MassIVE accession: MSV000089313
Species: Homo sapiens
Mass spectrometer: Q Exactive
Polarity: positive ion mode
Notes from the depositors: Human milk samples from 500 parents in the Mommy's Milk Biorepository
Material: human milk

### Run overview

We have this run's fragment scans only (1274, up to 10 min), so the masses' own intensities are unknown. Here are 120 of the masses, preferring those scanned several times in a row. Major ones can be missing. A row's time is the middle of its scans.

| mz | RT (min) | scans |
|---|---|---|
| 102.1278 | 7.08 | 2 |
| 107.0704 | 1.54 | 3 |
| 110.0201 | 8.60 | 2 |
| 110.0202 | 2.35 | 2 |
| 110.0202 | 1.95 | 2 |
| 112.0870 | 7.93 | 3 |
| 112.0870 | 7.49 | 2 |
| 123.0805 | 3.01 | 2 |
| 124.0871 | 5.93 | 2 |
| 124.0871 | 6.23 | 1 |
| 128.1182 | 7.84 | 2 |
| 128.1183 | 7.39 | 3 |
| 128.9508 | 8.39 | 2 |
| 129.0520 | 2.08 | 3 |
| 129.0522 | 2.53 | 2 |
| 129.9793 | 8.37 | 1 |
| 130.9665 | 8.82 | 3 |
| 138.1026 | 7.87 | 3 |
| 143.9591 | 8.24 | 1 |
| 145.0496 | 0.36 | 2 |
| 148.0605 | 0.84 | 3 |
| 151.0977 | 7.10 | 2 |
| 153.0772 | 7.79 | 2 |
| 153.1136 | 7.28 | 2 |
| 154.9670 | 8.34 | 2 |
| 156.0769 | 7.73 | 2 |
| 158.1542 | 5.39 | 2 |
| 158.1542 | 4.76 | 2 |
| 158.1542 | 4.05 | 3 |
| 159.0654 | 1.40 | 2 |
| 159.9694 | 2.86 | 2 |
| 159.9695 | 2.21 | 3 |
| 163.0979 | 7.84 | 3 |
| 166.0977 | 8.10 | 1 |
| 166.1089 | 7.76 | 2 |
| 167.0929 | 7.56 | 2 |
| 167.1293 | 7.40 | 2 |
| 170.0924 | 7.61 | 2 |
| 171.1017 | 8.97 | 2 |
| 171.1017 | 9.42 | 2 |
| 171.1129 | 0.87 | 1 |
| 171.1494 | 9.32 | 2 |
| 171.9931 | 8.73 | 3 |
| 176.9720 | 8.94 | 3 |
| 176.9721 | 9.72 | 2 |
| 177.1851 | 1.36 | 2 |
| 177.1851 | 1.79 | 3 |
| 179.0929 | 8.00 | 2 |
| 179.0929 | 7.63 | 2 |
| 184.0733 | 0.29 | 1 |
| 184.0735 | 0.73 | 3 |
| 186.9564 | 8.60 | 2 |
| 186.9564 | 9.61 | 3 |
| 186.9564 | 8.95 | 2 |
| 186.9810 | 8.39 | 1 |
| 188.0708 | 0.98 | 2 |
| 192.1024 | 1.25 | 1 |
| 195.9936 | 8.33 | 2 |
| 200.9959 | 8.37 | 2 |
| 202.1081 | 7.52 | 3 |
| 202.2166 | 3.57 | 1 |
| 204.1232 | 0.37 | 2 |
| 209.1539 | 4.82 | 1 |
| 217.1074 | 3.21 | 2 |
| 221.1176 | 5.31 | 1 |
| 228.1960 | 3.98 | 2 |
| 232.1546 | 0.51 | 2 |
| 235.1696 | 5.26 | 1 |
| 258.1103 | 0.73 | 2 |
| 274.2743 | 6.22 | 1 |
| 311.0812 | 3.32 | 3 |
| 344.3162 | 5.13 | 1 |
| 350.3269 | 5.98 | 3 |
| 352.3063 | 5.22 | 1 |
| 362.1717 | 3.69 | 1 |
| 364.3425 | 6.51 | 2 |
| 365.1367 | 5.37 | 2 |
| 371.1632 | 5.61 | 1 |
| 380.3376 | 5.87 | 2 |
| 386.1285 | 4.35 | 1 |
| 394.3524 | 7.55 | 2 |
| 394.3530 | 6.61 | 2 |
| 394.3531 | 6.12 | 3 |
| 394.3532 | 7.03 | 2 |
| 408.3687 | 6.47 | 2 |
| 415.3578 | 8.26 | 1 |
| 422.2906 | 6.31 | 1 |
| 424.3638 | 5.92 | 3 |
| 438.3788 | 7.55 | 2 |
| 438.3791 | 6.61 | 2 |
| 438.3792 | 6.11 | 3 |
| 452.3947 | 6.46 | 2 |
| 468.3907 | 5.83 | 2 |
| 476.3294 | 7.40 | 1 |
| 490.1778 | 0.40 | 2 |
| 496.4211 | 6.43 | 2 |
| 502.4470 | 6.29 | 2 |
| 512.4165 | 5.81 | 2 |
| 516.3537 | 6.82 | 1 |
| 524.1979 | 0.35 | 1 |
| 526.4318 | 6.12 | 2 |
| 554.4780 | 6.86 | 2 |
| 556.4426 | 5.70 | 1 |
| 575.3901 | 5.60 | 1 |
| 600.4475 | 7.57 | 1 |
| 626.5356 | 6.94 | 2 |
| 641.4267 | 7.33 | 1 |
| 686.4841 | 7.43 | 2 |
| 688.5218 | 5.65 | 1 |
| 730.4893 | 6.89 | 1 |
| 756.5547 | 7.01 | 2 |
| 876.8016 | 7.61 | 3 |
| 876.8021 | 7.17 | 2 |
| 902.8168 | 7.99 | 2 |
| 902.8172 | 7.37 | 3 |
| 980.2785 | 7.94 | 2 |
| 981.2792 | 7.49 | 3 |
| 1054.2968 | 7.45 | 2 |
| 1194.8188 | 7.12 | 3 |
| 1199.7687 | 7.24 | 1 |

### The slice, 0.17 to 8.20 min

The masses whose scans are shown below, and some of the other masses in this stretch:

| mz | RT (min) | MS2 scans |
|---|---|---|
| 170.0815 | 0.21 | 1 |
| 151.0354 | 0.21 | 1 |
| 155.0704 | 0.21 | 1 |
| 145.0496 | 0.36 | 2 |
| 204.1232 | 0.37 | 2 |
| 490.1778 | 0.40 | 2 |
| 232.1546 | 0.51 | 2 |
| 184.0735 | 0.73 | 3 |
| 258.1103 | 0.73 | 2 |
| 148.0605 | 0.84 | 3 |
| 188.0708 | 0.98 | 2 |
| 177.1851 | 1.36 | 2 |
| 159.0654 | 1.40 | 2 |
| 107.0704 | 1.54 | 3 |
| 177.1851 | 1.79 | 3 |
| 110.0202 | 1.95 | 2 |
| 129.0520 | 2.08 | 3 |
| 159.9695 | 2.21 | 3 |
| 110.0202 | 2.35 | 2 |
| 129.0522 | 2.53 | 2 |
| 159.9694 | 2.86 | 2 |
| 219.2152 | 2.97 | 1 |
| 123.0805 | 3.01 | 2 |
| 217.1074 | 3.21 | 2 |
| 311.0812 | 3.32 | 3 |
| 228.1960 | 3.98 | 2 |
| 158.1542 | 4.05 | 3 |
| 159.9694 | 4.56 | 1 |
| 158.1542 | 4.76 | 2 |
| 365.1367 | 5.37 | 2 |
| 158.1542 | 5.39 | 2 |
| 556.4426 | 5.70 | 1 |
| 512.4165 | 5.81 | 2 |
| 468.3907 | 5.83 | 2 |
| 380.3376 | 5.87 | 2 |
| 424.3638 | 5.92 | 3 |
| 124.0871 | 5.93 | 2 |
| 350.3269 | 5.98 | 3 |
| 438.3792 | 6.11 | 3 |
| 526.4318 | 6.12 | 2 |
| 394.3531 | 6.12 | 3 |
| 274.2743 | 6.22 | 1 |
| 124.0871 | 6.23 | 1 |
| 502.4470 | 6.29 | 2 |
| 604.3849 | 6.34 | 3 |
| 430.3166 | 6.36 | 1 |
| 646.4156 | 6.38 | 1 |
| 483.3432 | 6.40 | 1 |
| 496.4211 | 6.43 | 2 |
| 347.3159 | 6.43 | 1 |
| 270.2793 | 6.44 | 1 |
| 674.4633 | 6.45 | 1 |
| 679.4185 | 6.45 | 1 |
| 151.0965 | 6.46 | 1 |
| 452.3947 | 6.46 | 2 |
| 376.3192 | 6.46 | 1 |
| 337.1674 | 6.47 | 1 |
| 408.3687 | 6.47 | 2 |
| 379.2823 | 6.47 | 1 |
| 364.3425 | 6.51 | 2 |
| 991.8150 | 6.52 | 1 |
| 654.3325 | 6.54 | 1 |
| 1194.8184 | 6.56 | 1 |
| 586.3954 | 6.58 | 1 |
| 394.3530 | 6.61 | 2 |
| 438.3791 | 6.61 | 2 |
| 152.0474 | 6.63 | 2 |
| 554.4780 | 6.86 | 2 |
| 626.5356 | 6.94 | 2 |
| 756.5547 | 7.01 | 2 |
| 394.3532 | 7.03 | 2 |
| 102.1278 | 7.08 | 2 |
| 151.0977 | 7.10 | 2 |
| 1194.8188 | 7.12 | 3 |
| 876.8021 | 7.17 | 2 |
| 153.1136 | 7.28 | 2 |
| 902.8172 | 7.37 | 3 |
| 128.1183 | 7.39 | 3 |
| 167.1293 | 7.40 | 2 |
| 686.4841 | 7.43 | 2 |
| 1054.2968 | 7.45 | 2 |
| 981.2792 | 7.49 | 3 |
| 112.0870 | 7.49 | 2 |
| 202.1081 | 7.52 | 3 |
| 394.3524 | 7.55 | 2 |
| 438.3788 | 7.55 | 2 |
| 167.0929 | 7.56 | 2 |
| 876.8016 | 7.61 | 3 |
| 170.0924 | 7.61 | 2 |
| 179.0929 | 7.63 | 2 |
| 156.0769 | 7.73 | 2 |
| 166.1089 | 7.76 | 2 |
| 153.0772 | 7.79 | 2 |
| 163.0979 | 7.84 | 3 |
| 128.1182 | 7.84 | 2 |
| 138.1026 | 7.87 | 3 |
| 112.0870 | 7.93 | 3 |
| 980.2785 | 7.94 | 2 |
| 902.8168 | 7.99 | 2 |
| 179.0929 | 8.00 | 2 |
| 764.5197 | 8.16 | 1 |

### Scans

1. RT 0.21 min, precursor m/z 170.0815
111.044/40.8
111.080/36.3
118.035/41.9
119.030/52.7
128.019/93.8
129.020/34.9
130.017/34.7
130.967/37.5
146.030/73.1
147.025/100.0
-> Best ion formula, uncertain: C8H12NO3+. Some main peaks are unassigned, so the spectrum may be mixed.

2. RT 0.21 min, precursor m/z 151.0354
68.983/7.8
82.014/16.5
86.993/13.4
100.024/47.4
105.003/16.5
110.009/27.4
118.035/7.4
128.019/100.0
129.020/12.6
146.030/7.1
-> Likely magnesium adduct ion: MgC5H7N2O2+. Confidence 0.79.

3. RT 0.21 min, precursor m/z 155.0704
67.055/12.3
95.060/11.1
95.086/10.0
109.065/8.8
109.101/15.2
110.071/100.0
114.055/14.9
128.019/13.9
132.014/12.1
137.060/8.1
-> Best ion formula, uncertain: C8H11O3+.

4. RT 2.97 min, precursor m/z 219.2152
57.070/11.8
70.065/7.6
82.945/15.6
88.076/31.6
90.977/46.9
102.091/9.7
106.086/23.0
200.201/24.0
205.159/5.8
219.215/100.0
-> Ion formula C12H28NO2+; adduct and structure open. The selected precursor is its M+1 isotope peak. Confidence 0.96.

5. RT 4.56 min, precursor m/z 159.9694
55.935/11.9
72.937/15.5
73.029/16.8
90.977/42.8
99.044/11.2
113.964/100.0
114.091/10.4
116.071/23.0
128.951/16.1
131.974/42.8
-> Likely inorganic or metal-containing ion. Confidence 0.65.

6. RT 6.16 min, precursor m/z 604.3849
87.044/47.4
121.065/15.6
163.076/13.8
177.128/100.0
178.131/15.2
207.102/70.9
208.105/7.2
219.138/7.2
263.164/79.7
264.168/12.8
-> [M+NH4]+ of C34H50O8, probably Cc1cc(CCC(=O)OCCOCCOCCOC(=O)CCc2cc(C)c(O)c(C(C)(C)C)c2)cc(C(C)(C)C)c1O. Confidence 0.85.
Possible structures for C34H50O8 [M+NH4]+ (probability):
Cc1cc(CCC(=O)OCCOCCOCCOC(=O)CCc2cc(C)c(O)c(C(C)(C)C)c2)cc(C(C)(C)C)c1O, p=85%
not listed, p=15%
Annotated peaks:
87.044 C4H7O2+
121.065 C8H9O+
163.076 C10H11O2+
177.128 C12H17O+ (piece *Cc1cc(C)c(O)c(C(C)(C)C)c1)
207.102 C12H15O3+
219.138 C14H19O2+ (piece *C(=O)CCc1cc(C)c(O)c(C(C)(C)C)c1)
263.164 C16H23O3+ (piece *CCOC(=O)CCc1cc(C)c(O)c(C(C)(C)C)c1)

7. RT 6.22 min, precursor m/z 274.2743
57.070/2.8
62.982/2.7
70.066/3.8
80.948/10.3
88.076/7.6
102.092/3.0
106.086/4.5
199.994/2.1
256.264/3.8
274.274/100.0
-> Ion formula C16H36NO2+; adduct and structure open. Confidence 1.00.
Annotated peaks:
57.070 C4H9+
256.264 C16H34NO+ (loss of H2O)
274.274 precursor

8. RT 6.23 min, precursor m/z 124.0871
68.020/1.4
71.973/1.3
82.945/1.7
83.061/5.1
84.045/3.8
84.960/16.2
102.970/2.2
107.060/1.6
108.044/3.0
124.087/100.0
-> Ion formula C6H10N3+; adduct and structure open. This scan alone may not settle the call.

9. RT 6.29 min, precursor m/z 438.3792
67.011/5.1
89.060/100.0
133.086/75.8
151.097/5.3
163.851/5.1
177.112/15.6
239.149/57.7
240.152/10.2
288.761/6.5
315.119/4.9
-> Ion C23H52NO6+, likely [M+NH4]+ of C23H48O6; structure open. Confidence 0.89.
Possible structures for C23H48O6 [M+NH4]+ (probability):
2-[2-[2-[2-(2-tridecoxyethoxy)ethoxy]ethoxy]ethoxy]ethanol, CCCCCCCCCCCCCOCCOCCOCCOCCOCCO, p=13%
CCCCCCCCCCCC(C)OCCOCCOCCOCCOCCO (in silico), p=8%
CCCCCCCC(CCCCC)OCCOCCOCCOCCOCCO, p=3%
not listed, p=76%
Annotated peaks:
151.097 C6H15O4+
239.149 C10H23O6+

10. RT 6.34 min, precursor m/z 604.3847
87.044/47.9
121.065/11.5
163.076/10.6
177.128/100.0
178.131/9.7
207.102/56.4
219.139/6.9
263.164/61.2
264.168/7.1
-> [M+NH4]+ of C34H50O8, probably Cc1cc(CCC(=O)OCCOCCOCCOC(=O)CCc2cc(C)c(O)c(C(C)(C)C)c2)cc(C(C)(C)C)c1O. Confidence 0.85.
Possible structures for C34H50O8 [M+NH4]+ (probability):
Cc1cc(CCC(=O)OCCOCCOCCOC(=O)CCc2cc(C)c(O)c(C(C)(C)C)c2)cc(C(C)(C)C)c1O, p=85%
not listed, p=15%
Annotated peaks:
87.044 C4H7O2+
121.065 C8H9O+
163.076 C10H11O2+
177.128 C12H17O+ (piece *Cc1cc(C)c(O)c(C(C)(C)C)c1)
207.102 C12H15O3+
219.139 C14H19O2+ (piece *C(=O)CCc1cc(C)c(O)c(C(C)(C)C)c1)
263.164 C16H23O3+ (piece *CCOC(=O)CCc1cc(C)c(O)c(C(C)(C)C)c1)

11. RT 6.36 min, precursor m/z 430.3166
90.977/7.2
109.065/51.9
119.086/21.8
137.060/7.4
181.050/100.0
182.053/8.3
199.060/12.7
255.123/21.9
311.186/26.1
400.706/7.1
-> Small ions: 119.086 C9H11+, 109.065 C7H9O+.

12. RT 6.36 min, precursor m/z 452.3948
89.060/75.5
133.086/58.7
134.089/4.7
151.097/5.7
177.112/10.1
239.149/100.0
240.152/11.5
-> [M+NH4]+ of C24H50O6; probably CCCCCCCCCCCCCCOCCOCCOCCOCCOCCO or a near isomer. Confidence 0.75. Likely class: Organooxygen compounds.
Annotated peaks:
151.097 C6H15O4+
239.149 C10H23O6+

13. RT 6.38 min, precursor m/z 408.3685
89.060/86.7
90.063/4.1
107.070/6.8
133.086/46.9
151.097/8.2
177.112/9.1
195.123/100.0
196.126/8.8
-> Tentatively 2-[2-[2-(2-tetradecoxyethoxy)ethoxy]ethoxy]ethanol, CCCCCCCCCCCCCCOCCOCCOCCOCCO or a related isomer (C22H46O5, [M+NH4]+). Confidence 0.64.
Annotated peaks:
107.070 C4H11O3+
151.097 C6H15O4+
195.123 C8H19O5+

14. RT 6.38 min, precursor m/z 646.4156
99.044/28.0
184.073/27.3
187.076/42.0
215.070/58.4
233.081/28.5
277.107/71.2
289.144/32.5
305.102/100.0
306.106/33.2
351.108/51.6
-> Small ions: 99.044 C5H7O2+.

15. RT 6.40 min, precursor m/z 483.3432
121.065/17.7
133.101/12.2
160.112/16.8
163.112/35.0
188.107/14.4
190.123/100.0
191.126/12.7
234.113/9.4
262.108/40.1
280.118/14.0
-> Ranked ion formulas (unconfirmed): C26H47N2O6+, score 0.59. If right, neutral C26H43NO6, [M+NH4]+. If C26H47N2O6+: assigned product ions: 262.108 C14H16NO4+, 234.113 C13H16NO3+, 190.123 C12H16NO+, 188.107 C12H14NO+, 163.112 C11H15O+, 160.112 C11H14N+, 133.101 C10H13+, 121.065 C8H9O+.

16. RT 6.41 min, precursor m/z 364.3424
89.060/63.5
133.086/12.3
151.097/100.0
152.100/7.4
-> Tentatively 2-[2-(2-tetradecoxyethoxy)ethoxy]ethanol, CCCCCCCCCCCCCCOCCOCCOCCO or a related isomer (C20H42O4, [M+NH4]+). Confidence 0.52. Likely class: Organooxygen compounds.
Annotated peaks:
151.097 C6H15O4+

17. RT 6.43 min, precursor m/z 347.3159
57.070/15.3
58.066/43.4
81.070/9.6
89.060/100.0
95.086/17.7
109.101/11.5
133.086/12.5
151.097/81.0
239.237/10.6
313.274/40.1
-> Appears at about the same time as scan 16, and together they fit one molecule, C20H42O4, as [M+NH4]+ there and [M+H]+ here. Tentatively 2-[2-(2-tetradecoxyethoxy)ethoxy]ethanol, CCCCCCCCCCCCCCOCCOCCOCCO or a related isomer (C20H42O4, [M+H]+). Confidence 0.62.
Annotated peaks:
57.070 C4H9+
81.070 C6H9+
95.086 C7H11+
109.101 C8H13+
151.097 C6H15O4+
313.274 C19H37O3+

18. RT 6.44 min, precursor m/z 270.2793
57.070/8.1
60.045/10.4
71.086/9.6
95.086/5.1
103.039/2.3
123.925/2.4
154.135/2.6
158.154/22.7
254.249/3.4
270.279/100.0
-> Ion C17H36NO+, likely [M+H]+ of C17H35NO; structure open. Confidence 0.76.
Annotated peaks:
57.070 C4H9+
60.045 C2H6NO+
71.086 C5H11+
95.086 C7H11+
158.154 C9H20NO+
254.249 C16H32NO+ (loss of CH4)
270.279 precursor

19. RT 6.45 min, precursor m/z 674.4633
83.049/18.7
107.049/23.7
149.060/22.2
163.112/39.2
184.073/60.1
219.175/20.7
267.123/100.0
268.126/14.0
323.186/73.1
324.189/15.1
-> Small ions: 163.112 C11H15O+, 107.049 C7H7O+, 83.049 C5H7O+.

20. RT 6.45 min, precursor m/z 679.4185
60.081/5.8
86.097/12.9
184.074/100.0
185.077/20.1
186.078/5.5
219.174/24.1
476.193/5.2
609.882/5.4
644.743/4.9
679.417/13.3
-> Small ions: 86.097 C5H12N+, 60.081 C3H10N+.

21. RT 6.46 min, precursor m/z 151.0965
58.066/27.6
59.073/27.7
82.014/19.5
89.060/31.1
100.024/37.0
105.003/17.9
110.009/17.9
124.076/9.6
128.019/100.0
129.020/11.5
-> Ion formula C6H15O4+; adduct and structure open. Some main peaks are unassigned, so the spectrum may be mixed.

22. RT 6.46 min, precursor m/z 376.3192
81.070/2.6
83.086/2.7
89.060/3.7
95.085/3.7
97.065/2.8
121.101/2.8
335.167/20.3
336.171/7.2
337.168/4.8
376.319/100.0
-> Ion formula C22H43NNaO2+; adduct and structure open. This ion alone may not settle the call.

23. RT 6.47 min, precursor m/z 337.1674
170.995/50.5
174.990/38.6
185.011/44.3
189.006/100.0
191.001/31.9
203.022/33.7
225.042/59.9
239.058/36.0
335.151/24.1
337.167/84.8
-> Likely metal adduct ion. Confidence 0.88.

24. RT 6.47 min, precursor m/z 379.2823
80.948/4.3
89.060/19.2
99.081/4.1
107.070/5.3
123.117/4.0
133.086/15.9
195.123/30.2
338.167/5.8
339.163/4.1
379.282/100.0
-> Ion C21H40NaO4+, likely [M+Na]+ of C21H40O4; structure open. Confidence 0.93.
Annotated peaks:
99.081 C6H11O+
107.070 C4H11O3+
123.117 C9H15+
379.282 precursor

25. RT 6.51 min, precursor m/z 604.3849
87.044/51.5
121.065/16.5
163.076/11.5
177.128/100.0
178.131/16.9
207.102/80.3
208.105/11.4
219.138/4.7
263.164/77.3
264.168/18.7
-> [M+NH4]+ of C34H50O8, probably Cc1cc(CCC(=O)OCCOCCOCCOC(=O)CCc2cc(C)c(O)c(C(C)(C)C)c2)cc(C(C)(C)C)c1O. Confidence 0.85.
Possible structures for C34H50O8 [M+NH4]+ (probability):
Cc1cc(CCC(=O)OCCOCCOCCOC(=O)CCc2cc(C)c(O)c(C(C)(C)C)c2)cc(C(C)(C)C)c1O, p=85%
not listed, p=15%
Annotated peaks:
87.044 C4H7O2+
121.065 C8H9O+
163.076 C10H11O2+
177.128 C12H17O+ (piece *Cc1cc(C)c(O)c(C(C)(C)C)c1)
207.102 C12H15O3+
219.138 C14H19O2+ (piece *C(=O)CCc1cc(C)c(O)c(C(C)(C)C)c1)
263.164 C16H23O3+ (piece *CCOC(=O)CCc1cc(C)c(O)c(C(C)(C)C)c1)

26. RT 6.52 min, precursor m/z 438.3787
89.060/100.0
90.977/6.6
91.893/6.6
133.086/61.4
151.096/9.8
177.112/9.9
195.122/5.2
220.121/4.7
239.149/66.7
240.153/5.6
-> Ion C23H52NO6+, likely [M+NH4]+ of C23H48O6; structure open. Confidence 0.88.
Possible structures for C23H48O6 [M+NH4]+ (probability):
2-[2-[2-[2-(2-tridecoxyethoxy)ethoxy]ethoxy]ethoxy]ethanol, CCCCCCCCCCCCCOCCOCCOCCOCCOCCO, p=13%
CCCCCCCCCCCC(C)OCCOCCOCCOCCOCCO (in silico), p=8%
CCCCCCCC(CCCCC)OCCOCCOCCOCCOCCO, p=3%
not listed, p=76%
Annotated peaks:
151.096 C6H15O4+
195.122 C8H19O5+
239.149 C10H23O6+

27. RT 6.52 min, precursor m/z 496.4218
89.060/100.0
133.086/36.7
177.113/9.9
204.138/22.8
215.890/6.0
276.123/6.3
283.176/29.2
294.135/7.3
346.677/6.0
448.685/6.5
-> Best ion formula, uncertain: C26H58NO7+. This scan alone may not settle the call. Confidence 0.90.
Annotated peaks:
204.138 C13H18NO+
283.176 C12H27O7+

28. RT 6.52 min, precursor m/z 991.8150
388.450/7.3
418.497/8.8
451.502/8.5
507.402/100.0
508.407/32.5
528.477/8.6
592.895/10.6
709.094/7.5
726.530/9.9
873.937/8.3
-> Best ion formula, uncertain: C58H112NaO10+.
Annotated peaks:
507.402 C29H56NaO5+

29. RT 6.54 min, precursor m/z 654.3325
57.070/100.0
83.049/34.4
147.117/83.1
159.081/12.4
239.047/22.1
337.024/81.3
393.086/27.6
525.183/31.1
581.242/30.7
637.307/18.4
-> Best ion formula, uncertain: C33H54NO8P2+. Confidence 0.79.
Possible structures for C33H50O8P2 [M+NH4]+ (probability):
CC(C)(C)c1ccc(OP2(=O)OCC3(CO2)COP(=O)(Oc2ccc(C(C)(C)C)cc2C(C)(C)C)OC3)c(C(C)(C)C)c1, p=51%
not listed, p=49%
Annotated peaks:
57.070 C4H9+
83.049 C5H7O+
147.117 C11H15+
159.081 C11H11O+
239.047 C11H12O4P+
337.024 C11H15O8P2+
393.086 C15H23O8P2+
581.242 C29H43O8P2+ (loss of C4H11N)
637.307 C33H51O8P2+ (loss of NH3)

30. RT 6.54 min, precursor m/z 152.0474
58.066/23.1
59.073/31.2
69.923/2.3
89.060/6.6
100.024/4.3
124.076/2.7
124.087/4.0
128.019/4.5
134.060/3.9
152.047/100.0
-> Best ion formula, uncertain: C5H11ClNO2+. Confidence 0.61.
Possible structures for C5H11ClNO2 [M]+ (probability):
[carboxy(chloro)methyl]-trimethylazanium, C[N+](C)(C)C(Cl)C(=O)O, p=49%
not listed, p=51%
Annotated peaks:
58.066 C3H8N+ (loss of C2H3ClO2)
89.060 C4H9O2+ (loss of CH2ClN)
152.047 precursor

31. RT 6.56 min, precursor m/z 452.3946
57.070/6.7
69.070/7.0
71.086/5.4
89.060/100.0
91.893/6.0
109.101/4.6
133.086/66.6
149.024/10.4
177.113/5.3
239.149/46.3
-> [M+NH4]+ of C24H50O6; probably CCCCCCCCCCCCCCOCCOCCOCCOCCOCCO or a near isomer. Confidence 0.73.
Annotated peaks:
57.070 C4H9+
69.070 C5H9+
71.086 C5H11+
109.101 C8H13+
239.149 C10H23O6+

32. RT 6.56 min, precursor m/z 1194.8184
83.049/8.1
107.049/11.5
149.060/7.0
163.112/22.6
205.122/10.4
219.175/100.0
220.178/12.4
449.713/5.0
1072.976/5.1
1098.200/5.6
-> Tentatively Antioxidant 1010, CC(C)(C)c1cc(CCC(=O)OCC(COC(=O)CCc2cc(C(C)(C)C)c(O)c(C(C)(C)C)c2)(COC(=O)CCc2cc(C(C)(C)C)c(O)c(C(C)(C)C)c2)COC(=O)CCc2cc(C(C)(C)C)c(O)c(C(C)(C)C)c2)cc(C(C)(C)C)c1O (C73H108O12, [M+NH4]+). Confidence 0.70.
Possible structures for C73H108O12 [M+NH4]+ (probability):
Antioxidant 1010, CC(C)(C)c1cc(CCC(=O)OCC(COC(=O)CCc2cc(C(C)(C)C)c(O)c(C(C)(C)C)c2)(COC(=O)CCc2cc(C(C)(C)C)c(O)c(C(C)(C)C)c2)COC(=O)CCc2cc(C(C)(C)C)c(O)c(C(C)(C)C)c2)cc(C(C)(C)C)c1O, p=70%
not listed, p=30%
Annotated peaks:
83.049 C5H7O+
107.049 C7H7O+
149.060 C9H9O2+
163.112 C11H15O+
205.122 C13H17O2+
219.175 C15H23O+

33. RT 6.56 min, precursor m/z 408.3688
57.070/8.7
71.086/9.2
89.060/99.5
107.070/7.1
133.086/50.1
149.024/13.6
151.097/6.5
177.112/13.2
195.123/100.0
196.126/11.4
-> Tentatively 2-[2-[2-(2-tetradecoxyethoxy)ethoxy]ethoxy]ethanol, CCCCCCCCCCCCCCOCCOCCOCCOCCO or a related isomer (C22H46O5, [M+NH4]+). Confidence 0.62. Likely class: Organooxygen compounds.
Annotated peaks:
57.070 C4H9+
71.086 C5H11+
107.070 C4H11O3+
151.097 C6H15O4+
195.123 C8H19O5+

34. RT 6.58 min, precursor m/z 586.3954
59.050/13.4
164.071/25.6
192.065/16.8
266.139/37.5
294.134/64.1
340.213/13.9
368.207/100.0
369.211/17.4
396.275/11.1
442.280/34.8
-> Ranked ion formulas (unconfirmed): C31H56NO9+, score 0.75. If C31H56NO9+: peaks explained: 442.280 C23H40NO7+, 396.275 C22H38NO5+, 368.207 C19H30NO6+, 340.213 C18H30NO5+, 294.134 C15H20NO5+, 266.139 C14H20NO4+, 192.065 C10H10NO3+, 164.071 C9H10NO2+, 59.050 C3H7O+.

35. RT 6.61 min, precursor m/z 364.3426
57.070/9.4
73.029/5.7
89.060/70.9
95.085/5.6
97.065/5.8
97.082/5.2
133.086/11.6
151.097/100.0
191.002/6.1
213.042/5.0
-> Ion C20H46NO4+, likely [M+NH4]+ of C20H42O4; structure open. Confidence 0.77.
Possible structures for C20H42O4 [M+NH4]+ (probability):
2-[2-(2-tetradecoxyethoxy)ethoxy]ethanol, CCCCCCCCCCCCCCOCCOCCOCCO, p=51%
2-[2-(2-tetradecan-2-yloxyethoxy)ethoxy]ethanol, CCCCCCCCCCCCC(C)OCCOCCOCCO, p=5%
not listed, p=44%
Annotated peaks:
57.070 C4H9+
73.029 C3H5O2+
95.085 C7H11+
97.065 C6H9O+
151.097 C6H15O4+

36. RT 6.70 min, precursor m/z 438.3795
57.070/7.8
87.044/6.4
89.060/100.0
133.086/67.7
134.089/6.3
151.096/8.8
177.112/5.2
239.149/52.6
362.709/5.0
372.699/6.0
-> Ion C23H52NO6+, likely [M+NH4]+ of C23H48O6; structure open. Confidence 0.89.
Possible structures for C23H48O6 [M+NH4]+ (probability):
2-[2-[2-[2-(2-tridecoxyethoxy)ethoxy]ethoxy]ethoxy]ethanol, CCCCCCCCCCCCCOCCOCCOCCOCCOCCO, p=13%
CCCCCCCCCCCC(C)OCCOCCOCCOCCOCCO (in silico), p=8%
CCCCCCCC(CCCCC)OCCOCCOCCOCCOCCO, p=3%
not listed, p=76%
Annotated peaks:
57.070 C4H9+
87.044 C4H7O2+
151.096 C6H15O4+
239.149 C10H23O6+

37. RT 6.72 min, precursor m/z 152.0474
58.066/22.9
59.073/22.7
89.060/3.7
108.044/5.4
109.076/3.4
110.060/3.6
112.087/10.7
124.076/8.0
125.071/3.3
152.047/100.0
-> Ion formula C6H11KNO+; adduct and structure open. This ion alone may not settle the call.

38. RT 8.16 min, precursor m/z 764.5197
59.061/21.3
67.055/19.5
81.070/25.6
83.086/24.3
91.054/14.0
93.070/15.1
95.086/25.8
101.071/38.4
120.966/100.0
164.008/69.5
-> Best ion formula, uncertain: C41H76NNaO8P+. Confidence 0.74.
Annotated peaks:
67.055 C5H7+
81.070 C6H9+
83.086 C6H11+
91.054 C7H7+
93.070 C7H9+
95.086 C7H11+
164.008 C2H8NNaO4P+

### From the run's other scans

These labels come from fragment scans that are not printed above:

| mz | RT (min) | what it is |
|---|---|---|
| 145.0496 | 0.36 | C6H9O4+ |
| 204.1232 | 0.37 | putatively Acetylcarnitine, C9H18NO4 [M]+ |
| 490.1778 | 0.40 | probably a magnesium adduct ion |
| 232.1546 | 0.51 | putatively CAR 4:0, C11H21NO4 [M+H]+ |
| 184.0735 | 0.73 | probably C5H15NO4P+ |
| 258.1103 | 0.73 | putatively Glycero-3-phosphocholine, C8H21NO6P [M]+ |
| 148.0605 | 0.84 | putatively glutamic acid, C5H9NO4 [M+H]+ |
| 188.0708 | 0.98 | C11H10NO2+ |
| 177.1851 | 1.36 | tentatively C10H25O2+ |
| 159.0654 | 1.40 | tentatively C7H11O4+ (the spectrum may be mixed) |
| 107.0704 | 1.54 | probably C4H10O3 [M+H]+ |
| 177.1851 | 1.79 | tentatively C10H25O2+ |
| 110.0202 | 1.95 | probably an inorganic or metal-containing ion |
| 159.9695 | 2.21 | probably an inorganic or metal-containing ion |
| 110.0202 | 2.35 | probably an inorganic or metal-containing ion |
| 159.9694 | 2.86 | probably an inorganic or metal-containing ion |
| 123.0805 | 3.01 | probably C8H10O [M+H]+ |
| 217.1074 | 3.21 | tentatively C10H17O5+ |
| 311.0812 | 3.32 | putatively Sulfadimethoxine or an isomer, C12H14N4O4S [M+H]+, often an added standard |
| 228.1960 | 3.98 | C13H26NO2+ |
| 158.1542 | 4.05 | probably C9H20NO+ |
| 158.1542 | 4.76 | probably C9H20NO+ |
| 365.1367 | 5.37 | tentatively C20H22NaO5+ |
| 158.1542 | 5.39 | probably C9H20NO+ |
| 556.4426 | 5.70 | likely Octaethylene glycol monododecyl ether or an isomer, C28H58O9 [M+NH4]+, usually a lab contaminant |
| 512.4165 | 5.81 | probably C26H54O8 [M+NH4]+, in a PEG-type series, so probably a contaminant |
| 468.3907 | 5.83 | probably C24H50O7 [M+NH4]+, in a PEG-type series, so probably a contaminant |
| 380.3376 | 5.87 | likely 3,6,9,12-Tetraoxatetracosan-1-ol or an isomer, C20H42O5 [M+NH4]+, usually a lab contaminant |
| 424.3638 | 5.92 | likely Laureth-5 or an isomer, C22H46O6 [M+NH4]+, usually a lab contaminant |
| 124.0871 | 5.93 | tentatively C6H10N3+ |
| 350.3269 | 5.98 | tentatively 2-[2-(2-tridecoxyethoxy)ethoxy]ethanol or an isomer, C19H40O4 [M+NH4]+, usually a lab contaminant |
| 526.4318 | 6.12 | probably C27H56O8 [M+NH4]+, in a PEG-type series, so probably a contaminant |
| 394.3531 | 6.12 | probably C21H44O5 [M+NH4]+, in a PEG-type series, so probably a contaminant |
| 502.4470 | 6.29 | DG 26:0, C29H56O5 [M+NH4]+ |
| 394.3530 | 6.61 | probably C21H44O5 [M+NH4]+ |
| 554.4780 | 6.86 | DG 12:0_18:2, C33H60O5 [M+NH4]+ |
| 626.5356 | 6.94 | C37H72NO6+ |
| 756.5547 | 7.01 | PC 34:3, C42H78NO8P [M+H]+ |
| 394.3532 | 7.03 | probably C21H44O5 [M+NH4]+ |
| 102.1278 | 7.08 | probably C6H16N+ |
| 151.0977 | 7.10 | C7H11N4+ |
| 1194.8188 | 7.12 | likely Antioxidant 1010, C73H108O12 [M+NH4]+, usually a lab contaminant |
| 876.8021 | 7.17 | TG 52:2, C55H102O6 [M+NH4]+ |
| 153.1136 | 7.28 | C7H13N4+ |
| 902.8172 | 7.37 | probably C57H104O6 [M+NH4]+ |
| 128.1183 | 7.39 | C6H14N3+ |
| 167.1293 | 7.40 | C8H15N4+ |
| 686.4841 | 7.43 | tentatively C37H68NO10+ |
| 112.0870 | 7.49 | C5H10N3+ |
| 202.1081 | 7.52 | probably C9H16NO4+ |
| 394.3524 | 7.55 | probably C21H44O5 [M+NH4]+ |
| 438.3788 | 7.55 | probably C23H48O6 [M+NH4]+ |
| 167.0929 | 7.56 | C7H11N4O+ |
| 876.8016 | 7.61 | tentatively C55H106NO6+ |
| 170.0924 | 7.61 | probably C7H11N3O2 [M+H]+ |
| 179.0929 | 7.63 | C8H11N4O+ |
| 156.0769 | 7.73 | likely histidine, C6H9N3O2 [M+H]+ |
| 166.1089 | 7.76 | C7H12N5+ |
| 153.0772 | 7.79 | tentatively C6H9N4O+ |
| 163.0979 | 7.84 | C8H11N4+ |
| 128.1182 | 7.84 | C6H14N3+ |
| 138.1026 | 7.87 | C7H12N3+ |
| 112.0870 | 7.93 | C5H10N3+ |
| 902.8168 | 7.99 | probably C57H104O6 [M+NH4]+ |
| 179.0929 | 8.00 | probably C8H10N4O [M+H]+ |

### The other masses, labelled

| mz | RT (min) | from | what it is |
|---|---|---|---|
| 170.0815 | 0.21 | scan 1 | tentatively C8H12NO3+ (the spectrum may be mixed) |
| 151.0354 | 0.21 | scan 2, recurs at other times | probably a magnesium adduct ion (perhaps background, or a peak's tail) |
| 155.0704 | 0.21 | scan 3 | tentatively C8H11O3+ |
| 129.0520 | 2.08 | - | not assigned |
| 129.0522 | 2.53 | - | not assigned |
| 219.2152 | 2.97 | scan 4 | perhaps an isotope peak of C12H28NO2+ |
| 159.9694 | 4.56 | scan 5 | probably an inorganic or metal-containing ion |
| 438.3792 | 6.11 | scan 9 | probably C23H48O6 [M+NH4]+, in a PEG-type series, so probably a contaminant |
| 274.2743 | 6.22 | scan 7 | C16H36NO2+ |
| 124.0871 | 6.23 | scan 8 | probably C6H10N3+ |
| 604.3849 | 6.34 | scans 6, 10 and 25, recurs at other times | likely Cc1cc(CCC(=O)OCCOCCOCCOC(=O)CCc2cc(C)c(O)c(C(C)(C)C)c2)cc(C(C)(C)C)c1O, C34H50O8 [M+NH4]+, usually a lab contaminant (perhaps background, or a peak's tail) |
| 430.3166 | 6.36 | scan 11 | not assigned |
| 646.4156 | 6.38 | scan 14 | not assigned |
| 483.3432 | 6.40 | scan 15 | not assigned |
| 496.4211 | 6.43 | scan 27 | tentatively C26H58NO7+, in a PEG-type series, so probably a contaminant |
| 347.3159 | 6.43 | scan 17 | tentatively 2-[2-(2-tetradecoxyethoxy)ethoxy]ethanol or an isomer, C20H42O4 [M+H]+, usually a lab contaminant |
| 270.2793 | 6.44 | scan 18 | probably C17H35NO [M+H]+ |
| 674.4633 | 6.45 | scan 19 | not assigned |
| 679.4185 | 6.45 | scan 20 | not assigned |
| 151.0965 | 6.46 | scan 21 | probably C6H15O4+ (the spectrum may be mixed) |
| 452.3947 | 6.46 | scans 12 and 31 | likely CCCCCCCCCCCCCCOCCOCCOCCOCCOCCO or an isomer, C24H50O6 [M+NH4]+, usually a lab contaminant |
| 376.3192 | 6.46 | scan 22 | probably C22H43NNaO2+ |
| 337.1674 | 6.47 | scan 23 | probably a metal adduct ion |
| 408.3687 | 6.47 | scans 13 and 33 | tentatively 2-[2-[2-(2-tetradecoxyethoxy)ethoxy]ethoxy]ethanol or an isomer, C22H46O5 [M+NH4]+, usually a lab contaminant |
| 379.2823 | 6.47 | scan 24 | probably C21H40O4 [M+Na]+ |
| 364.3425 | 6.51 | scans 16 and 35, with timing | probably [M+NH4]+ of the molecule that gives 347.3159 (tentatively 2-[2-(2-tetradecoxyethoxy)ethoxy]ethanol or an isomer), usually a lab contaminant |
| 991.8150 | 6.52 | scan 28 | tentatively C58H112NaO10+ |
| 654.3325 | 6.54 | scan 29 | tentatively C33H54NO8P2+ |
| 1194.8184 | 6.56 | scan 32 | tentatively Antioxidant 1010, C73H108O12 [M+NH4]+, usually a lab contaminant |
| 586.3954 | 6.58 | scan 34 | not assigned |
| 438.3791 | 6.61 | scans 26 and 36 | probably C23H48O6 [M+NH4]+ |
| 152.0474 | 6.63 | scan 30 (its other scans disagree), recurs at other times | tentatively C5H11ClNO2+ (perhaps background, or a peak's tail) |
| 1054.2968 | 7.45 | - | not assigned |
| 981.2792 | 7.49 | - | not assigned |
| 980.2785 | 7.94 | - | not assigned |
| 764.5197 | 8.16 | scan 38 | tentatively C41H76NNaO8P+ |

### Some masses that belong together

- At 6.43 min, 2 masses probably come from one molecule, tentatively 2-[2-(2-tetradecoxyethoxy)ethoxy]ethanol or an isomer (C20H42O4), usually a lab contaminant: 347.3159 [M+H]+ and 364.3425 [M+NH4]+.